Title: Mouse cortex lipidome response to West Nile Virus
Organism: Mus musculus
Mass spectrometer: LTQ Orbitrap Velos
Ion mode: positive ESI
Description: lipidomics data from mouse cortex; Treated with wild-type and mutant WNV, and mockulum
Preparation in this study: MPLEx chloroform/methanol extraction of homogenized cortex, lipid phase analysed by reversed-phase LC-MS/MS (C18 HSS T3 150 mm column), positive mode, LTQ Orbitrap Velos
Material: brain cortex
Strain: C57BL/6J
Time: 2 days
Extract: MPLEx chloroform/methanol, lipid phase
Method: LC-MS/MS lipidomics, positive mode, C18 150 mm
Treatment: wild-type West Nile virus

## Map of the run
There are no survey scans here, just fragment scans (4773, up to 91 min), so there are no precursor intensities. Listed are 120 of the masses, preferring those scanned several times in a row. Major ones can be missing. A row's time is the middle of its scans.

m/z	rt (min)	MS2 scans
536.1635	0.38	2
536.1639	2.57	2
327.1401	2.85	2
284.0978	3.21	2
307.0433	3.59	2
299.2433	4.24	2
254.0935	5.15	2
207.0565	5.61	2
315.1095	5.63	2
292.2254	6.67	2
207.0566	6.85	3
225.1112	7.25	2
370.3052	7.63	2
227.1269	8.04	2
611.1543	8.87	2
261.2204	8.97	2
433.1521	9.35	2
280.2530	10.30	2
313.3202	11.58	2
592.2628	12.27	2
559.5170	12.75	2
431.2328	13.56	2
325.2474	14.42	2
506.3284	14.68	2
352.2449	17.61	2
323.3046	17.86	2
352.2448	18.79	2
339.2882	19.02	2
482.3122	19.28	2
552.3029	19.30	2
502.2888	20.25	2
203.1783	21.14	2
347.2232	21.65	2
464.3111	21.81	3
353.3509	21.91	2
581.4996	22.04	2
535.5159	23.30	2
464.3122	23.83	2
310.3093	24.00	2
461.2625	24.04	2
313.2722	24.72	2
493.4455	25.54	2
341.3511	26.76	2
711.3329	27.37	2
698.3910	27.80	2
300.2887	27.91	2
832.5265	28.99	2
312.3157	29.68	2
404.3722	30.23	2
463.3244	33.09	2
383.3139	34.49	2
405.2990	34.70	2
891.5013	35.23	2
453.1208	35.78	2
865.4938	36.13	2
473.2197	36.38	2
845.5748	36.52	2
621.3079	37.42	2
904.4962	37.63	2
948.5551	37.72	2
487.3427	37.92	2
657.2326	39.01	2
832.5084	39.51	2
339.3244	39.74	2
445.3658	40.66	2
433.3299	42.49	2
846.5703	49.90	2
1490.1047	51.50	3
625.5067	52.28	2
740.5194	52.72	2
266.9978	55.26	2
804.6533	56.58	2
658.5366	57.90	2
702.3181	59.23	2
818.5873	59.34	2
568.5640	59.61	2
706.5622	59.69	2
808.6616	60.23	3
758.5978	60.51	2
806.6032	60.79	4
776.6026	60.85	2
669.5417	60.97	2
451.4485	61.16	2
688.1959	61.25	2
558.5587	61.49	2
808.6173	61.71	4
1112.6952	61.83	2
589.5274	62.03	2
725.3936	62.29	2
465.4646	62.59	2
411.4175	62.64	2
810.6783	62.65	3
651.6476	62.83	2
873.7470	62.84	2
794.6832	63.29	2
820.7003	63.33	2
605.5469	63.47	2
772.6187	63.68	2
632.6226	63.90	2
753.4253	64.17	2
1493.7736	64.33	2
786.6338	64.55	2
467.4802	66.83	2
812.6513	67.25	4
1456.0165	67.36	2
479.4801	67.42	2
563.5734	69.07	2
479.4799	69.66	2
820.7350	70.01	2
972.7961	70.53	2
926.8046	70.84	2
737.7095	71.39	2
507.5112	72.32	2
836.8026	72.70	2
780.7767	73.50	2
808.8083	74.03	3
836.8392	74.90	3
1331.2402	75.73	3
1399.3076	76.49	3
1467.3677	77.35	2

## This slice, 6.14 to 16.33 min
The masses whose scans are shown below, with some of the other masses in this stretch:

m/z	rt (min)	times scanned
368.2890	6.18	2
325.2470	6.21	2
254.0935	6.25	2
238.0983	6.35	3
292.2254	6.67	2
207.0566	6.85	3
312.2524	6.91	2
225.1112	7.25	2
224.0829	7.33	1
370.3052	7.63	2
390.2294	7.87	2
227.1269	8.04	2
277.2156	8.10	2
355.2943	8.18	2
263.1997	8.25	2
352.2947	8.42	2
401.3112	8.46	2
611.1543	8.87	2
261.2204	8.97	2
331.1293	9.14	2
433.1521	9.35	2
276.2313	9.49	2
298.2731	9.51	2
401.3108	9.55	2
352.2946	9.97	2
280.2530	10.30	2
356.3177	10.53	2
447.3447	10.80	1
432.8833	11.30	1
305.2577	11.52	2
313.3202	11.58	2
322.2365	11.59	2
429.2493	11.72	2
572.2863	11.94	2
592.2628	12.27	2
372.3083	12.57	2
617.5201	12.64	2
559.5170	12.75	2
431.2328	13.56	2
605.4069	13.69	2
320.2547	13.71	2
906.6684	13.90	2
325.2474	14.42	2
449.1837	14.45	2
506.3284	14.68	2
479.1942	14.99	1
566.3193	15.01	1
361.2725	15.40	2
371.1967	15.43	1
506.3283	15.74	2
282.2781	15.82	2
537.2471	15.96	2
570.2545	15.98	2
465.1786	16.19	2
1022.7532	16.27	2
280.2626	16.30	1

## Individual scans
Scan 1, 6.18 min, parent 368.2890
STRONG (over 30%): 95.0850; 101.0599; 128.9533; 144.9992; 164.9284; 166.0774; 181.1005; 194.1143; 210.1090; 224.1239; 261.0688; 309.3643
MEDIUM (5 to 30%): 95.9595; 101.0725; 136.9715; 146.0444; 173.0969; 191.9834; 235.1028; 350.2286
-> Small ions: 101.0599 C5H9O2+, 95.0850 C7H11+. Formula: undetermined. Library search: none.

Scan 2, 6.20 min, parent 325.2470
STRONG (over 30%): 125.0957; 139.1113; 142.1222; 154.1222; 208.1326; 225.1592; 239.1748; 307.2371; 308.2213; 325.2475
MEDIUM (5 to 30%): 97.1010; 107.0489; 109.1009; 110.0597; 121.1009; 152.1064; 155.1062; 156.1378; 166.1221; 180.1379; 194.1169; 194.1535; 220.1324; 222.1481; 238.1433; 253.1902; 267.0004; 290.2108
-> Ion formula C18H33N2O3+; adduct and structure open.
Assigned peaks:
325.2475 = C18H33N2O3+ (precursor)
308.2213 = C18H30NO3+ (loss of NH3)
307.2371 = C18H31N2O2+ (loss of H2O)
290.2108 = C18H28NO2+ (loss of H2O + NH3)
253.1902 = C14H25N2O2+ (loss of C4H8O)
239.1748 = C13H23N2O2+ (loss of C5H10O)
238.1433 = C13H20NO3+ (loss of C5H13N)
225.1592 = C12H21N2O2+
222.1481 = C13H20NO2+
208.1326 = C12H18NO2+
194.1535 = C12H20NO+
194.1169 = C11H16NO2+
180.1379 = C11H18NO+
166.1221 = C10H16NO+
156.1378 = C9H18NO+
155.1062 = C9H15O2+
154.1222 = C9H16NO+
152.1064 = C9H14NO+
142.1222 = C8H16NO+
139.1113 = C9H15O+
125.0957 = C8H13O+
121.1009 = C9H13+
110.0597 = C6H8NO+
109.1009 = C8H13+
107.0489 = C7H7O+
97.1010 = C7H13+

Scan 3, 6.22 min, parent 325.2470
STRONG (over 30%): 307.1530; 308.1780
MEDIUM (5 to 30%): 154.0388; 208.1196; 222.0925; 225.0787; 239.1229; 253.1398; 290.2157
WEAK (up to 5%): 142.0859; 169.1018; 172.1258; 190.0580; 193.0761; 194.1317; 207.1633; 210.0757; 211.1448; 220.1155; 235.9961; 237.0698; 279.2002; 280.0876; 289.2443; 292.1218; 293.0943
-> Ion formula C18H33N2O3+; adduct and structure open. A better scan would help confirm this. Some main peaks are unassigned, so the spectrum may be mixed.

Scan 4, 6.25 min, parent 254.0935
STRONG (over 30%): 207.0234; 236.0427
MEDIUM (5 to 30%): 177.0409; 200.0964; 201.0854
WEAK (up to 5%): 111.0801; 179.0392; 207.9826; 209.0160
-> Ion formula C13H17ClNO2+; adduct and structure open. A better scan would help confirm this. Some main peaks are unassigned, so the spectrum may be mixed.

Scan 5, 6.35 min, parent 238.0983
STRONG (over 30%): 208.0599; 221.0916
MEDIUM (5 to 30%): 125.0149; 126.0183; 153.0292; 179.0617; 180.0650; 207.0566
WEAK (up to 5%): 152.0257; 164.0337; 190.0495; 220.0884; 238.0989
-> Ion formula C13H17ClNO+; adduct and structure open. Some main peaks are unassigned, so the spectrum may be mixed.

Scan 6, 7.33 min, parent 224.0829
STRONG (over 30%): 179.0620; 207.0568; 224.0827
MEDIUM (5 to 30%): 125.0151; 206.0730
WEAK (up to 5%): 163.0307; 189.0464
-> Ion formula C12H15ClNO+; adduct and structure open. Likely class: Benzene and substituted derivatives.
Assigned peaks:
224.0827 = C12H15ClNO+ (precursor)
207.0568 = C12H12ClO+ (loss of NH3)
206.0730 = C12H13ClN+ (loss of H2O)
179.0620 = C11H12Cl+ (loss of CH3NO)
125.0151 = C7H6Cl+ (loss of C5H9NO)

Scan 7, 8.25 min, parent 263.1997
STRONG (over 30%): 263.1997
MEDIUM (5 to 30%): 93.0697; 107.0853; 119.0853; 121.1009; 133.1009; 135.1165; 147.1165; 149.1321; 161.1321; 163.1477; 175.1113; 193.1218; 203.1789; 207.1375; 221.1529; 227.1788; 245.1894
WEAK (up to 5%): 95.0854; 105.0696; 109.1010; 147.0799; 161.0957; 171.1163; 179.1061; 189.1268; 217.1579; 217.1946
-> Ion formula C17H27O2+; adduct and structure open.
Assigned peaks:
263.1997 = C17H27O2+ (precursor)
245.1894 = C17H25O+ (loss of H2O)
227.1788 = C17H23+ (loss of 2 H2O)
221.1529 = C14H21O2+ (loss of C3H6)
217.1946 = C16H25+ (loss of CH2O2)
217.1579 = C15H21O+ (loss of C2H6O)
207.1375 = C13H19O2+ (loss of C4H8)
203.1789 = C15H23+ (loss of C2H4O2)
193.1218 = C12H17O2+ (loss of C5H10)
189.1268 = C13H17O+ (loss of C4H10O)
179.1061 = C11H15O2+ (loss of C6H12)
175.1113 = C12H15O+ (loss of C5H12O)
163.1477 = C12H19+
161.1321 = C12H17+
161.0957 = C11H13O+
149.1321 = C11H17+
147.1165 = C11H15+
147.0799 = C10H11O+
135.1165 = C10H15+
133.1009 = C10H13+
121.1009 = C9H13+
119.0853 = C9H11+
109.1010 = C8H13+
107.0853 = C8H11+
105.0696 = C8H9+
95.0854 = C7H11+
93.0697 = C7H9+

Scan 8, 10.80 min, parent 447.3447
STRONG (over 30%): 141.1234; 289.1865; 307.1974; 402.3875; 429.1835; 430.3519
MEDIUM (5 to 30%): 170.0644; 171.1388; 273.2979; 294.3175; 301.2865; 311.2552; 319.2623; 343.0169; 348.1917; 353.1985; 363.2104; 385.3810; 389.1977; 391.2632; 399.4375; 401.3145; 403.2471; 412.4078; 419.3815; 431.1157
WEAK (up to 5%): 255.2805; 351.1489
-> Tentative composition C28H47O4+. Some main peaks are unassigned, so the spectrum may be mixed.

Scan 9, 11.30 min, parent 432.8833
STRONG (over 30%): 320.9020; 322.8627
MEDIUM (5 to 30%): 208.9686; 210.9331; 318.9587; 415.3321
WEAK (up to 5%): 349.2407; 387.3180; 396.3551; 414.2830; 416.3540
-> Reads as inorganic or metal-containing ion. A better scan would help confirm this.

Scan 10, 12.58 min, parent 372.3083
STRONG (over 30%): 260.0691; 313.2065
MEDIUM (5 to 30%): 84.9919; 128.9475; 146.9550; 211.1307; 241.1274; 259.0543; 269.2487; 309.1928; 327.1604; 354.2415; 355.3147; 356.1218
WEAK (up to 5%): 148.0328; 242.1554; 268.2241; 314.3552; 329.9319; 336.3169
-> Ion formula C21H42NO4+; adduct and structure open. A better scan would help confirm this. Some main peaks are unassigned, so the spectrum may be mixed.

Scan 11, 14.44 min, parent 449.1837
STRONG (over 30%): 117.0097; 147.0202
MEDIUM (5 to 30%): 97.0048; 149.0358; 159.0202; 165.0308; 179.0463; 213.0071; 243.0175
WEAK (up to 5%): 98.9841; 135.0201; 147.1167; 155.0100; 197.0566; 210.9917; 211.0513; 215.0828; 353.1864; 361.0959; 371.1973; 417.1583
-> Tentative composition C20H35O7P2+.
Assigned peaks:
243.0175 = C6H13O6P2+
213.0071 = C5H11O5P2+
211.0513 = C10H12O3P+
179.0463 = C6H12O4P+
165.0308 = C5H10O4P+
159.0202 = C6H8O3P+
149.0358 = C5H10O3P+
147.0202 = C5H8O3P+
97.0048 = CH6O3P+

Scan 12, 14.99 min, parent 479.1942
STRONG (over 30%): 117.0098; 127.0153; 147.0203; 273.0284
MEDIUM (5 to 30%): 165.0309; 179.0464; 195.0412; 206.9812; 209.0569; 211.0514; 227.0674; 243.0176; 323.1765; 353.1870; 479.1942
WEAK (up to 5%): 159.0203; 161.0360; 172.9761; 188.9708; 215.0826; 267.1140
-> Ion C21H37O8P2+, likely [M+H]+ of C21H36O8P2; structure open.
Possible structures for C21H36O8P2 [M+H]+ (probability):
COP(=O)(OC)OCC1(CO)COP(Oc2ccc(C(C)(C)C)cc2C(C)(C)C)OC1 (in silico), p=13%
not listed, p=87%
Assigned peaks:
479.1942 = C21H37O8P2+ (precursor)
353.1870 = C19H30O4P+
323.1765 = C18H28O3P+
273.0284 = C7H15O7P2+
243.0176 = C6H13O6P2+
211.0514 = C10H12O3P+
209.0569 = C7H14O5P+
206.9812 = C2H9O7P2+
195.0412 = C6H12O5P+
179.0464 = C6H12O4P+
165.0309 = C5H10O4P+
159.0203 = C6H8O3P+
147.0203 = C5H8O3P+
127.0153 = C2H8O4P+

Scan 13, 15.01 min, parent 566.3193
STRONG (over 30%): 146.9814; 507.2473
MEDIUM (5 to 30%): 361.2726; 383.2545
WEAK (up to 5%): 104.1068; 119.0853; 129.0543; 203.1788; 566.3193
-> Likely the lipid LPC 20:4 (C28H50NO7P, [M+Na]+).
Assigned peaks:
566.3193 = C28H50NNaO7P+ (precursor)
507.2473 = C25H41NaO7P+ (loss of C3H9N)
361.2726 = C23H37O3+
203.1788 = C15H23+
146.9814 = C2H5NaO4P+

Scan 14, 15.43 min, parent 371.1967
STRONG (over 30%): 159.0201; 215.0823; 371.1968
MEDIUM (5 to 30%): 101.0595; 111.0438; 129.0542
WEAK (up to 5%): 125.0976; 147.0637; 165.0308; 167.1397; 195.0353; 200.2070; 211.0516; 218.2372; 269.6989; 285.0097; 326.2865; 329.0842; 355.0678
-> Reads as metal adduct ion.

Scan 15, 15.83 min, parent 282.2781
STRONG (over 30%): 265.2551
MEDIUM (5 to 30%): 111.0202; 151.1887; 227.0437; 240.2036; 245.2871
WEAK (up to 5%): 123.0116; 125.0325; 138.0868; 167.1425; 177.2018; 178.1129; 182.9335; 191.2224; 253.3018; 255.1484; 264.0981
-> Tentative composition C18H36NO+.

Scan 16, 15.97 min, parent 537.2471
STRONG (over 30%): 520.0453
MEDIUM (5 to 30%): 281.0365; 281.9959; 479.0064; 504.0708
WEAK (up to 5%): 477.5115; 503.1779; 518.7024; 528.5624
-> Reads as siloxane background ion. A better scan would help confirm this.

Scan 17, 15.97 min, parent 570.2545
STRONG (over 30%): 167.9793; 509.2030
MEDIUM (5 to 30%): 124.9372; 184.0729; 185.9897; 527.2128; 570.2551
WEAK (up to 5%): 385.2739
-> Formula candidates: C28H46NO5P2S+, score 0.09. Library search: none.

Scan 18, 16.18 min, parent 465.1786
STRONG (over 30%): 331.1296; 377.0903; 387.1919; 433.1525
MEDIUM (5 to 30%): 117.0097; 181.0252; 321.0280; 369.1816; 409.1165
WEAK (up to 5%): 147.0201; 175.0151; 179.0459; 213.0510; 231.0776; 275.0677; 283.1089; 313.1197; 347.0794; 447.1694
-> Mass differences fit CH4O to 433.1525. Formula candidates: C20H35O8P2+, score 0.57. Top candidate: [M+H]+ of C20H34O8P2. Under C20H35O8P2+: fragments: 433.1525 C19H31O7P2+, 409.1165 C16H27O8P2+, 377.0903 C15H23O7P2+, 369.1816 C19H30O5P+, 321.0280 C11H15O7P2+, 313.1197 C15H22O5P+, 181.0252 C5H10O5P+, 175.0151 C6H8O4P+. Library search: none.

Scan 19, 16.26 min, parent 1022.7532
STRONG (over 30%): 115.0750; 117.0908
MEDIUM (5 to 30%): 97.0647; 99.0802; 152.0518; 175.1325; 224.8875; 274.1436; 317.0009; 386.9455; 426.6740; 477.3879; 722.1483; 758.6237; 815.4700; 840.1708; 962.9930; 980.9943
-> [M+NH4]+ of C51H104O18; best candidate, uncertain: CC(O)COC(C)COC(C)COC(C)COC(C)COC(C)COC(C)COC(C)COC(C)COC(C)COC(C)COC(C)COC(C)COC(C)COC(C)COC(C)COC(C)CO.
Possible structures for C51H104O18 [M+NH4]+ (probability):
CC(O)COC(C)COC(C)COC(C)COC(C)COC(C)COC(C)COC(C)COC(C)COC(C)COC(C)COC(C)COC(C)COC(C)COC(C)COC(C)COC(C)CO, p=55%
not listed, p=45%
Assigned peaks:
274.1436 = C16H20NO3+
175.1325 = C9H19O3+
117.0908 = C6H13O2+
115.0750 = C6H11O2+
99.0802 = C6H11O+
97.0647 = C6H9O+

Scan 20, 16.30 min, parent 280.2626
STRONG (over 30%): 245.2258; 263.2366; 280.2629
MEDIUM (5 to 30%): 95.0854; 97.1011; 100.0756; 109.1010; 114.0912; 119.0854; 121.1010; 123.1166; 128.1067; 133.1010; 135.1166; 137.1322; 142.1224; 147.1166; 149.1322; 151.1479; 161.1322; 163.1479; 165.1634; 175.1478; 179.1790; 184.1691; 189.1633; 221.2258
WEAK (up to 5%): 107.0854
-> Tentatively the lipid FA 18:2 amide (C18H33NO, [M+H]+).
Assigned peaks:
280.2629 = C18H34NO+ (precursor)
263.2366 = C18H31O+ (loss of NH3)
245.2258 = C18H29+ (loss of H2O + NH3)
221.2258 = C16H29+ (loss of C2H5NO)
184.1691 = C11H22NO+ (loss of C7H12)
179.1790 = C13H23+
165.1634 = C12H21+
163.1479 = C12H19+
151.1479 = C11H19+
149.1322 = C11H17+
147.1166 = C11H15+
142.1224 = C8H16NO+
137.1322 = C10H17+
135.1166 = C10H15+
133.1010 = C10H13+
128.1067 = C7H14NO+
123.1166 = C9H15+
121.1010 = C9H13+
119.0854 = C9H11+
114.0912 = C6H12NO+
109.1010 = C8H13+
107.0854 = C8H11+
100.0756 = C5H10NO+
97.1011 = C7H13+
95.0854 = C7H11+

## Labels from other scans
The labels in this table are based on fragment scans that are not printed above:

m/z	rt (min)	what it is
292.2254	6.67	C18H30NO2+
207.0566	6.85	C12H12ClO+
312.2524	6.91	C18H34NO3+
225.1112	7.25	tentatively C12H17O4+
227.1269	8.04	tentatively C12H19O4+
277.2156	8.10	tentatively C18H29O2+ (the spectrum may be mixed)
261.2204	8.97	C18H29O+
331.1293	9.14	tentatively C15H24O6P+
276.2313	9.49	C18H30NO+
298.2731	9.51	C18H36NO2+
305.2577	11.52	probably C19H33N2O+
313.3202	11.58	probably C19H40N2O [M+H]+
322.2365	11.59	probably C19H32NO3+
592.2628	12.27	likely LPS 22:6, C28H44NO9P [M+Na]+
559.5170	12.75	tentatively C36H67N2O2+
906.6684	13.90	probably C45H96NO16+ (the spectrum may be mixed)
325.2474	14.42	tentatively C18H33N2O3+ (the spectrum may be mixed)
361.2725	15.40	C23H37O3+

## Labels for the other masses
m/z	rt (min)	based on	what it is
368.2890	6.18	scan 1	unknown
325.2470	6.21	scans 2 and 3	C18H33N2O3+
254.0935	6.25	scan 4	probably C13H17ClNO2+ (the spectrum may be mixed)
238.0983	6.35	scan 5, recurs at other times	probably C13H17ClNO+ (the spectrum may be mixed) (perhaps background, or a peak's tail)
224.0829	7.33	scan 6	C12H15ClNO+
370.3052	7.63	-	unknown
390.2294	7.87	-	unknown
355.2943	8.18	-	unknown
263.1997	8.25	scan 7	C17H27O2+
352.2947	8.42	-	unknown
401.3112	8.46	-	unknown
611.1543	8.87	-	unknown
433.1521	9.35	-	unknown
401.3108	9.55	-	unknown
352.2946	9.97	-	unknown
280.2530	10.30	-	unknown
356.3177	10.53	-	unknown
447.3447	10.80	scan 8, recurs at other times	tentatively C28H47O4+ (the spectrum may be mixed) (perhaps background, or a peak's tail)
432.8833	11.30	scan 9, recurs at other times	probably an inorganic or metal-containing ion (perhaps background, or a peak's tail)
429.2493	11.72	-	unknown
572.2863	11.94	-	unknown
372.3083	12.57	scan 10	probably C21H42NO4+ (the spectrum may be mixed)
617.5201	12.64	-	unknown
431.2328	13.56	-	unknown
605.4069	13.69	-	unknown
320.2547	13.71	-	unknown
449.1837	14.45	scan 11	tentatively C20H35O7P2+
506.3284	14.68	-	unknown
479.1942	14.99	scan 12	probably C21H36O8P2 [M+H]+
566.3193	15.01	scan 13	likely LPC 20:4, C28H50NO7P [M+Na]+
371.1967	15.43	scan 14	probably a metal adduct ion
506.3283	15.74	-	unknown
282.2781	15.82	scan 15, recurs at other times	tentatively C18H36NO+ (perhaps background, or a peak's tail)
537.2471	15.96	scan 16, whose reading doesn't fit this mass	unknown
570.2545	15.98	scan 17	unknown
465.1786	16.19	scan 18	unknown
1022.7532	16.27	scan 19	tentatively CC(O)COC(C)COC(C)COC(C)COC(C)COC(C)COC(C)COC(C)COC(C)COC(C)COC(C)COC(C)COC(C)COC(C)COC(C)COC(C)COC(C)CO, C51H104O18 [M+NH4]+, usually a lab contaminant
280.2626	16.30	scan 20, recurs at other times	tentatively FA 18:2 amide, C18H33NO [M+H]+ (perhaps background, or a peak's tail)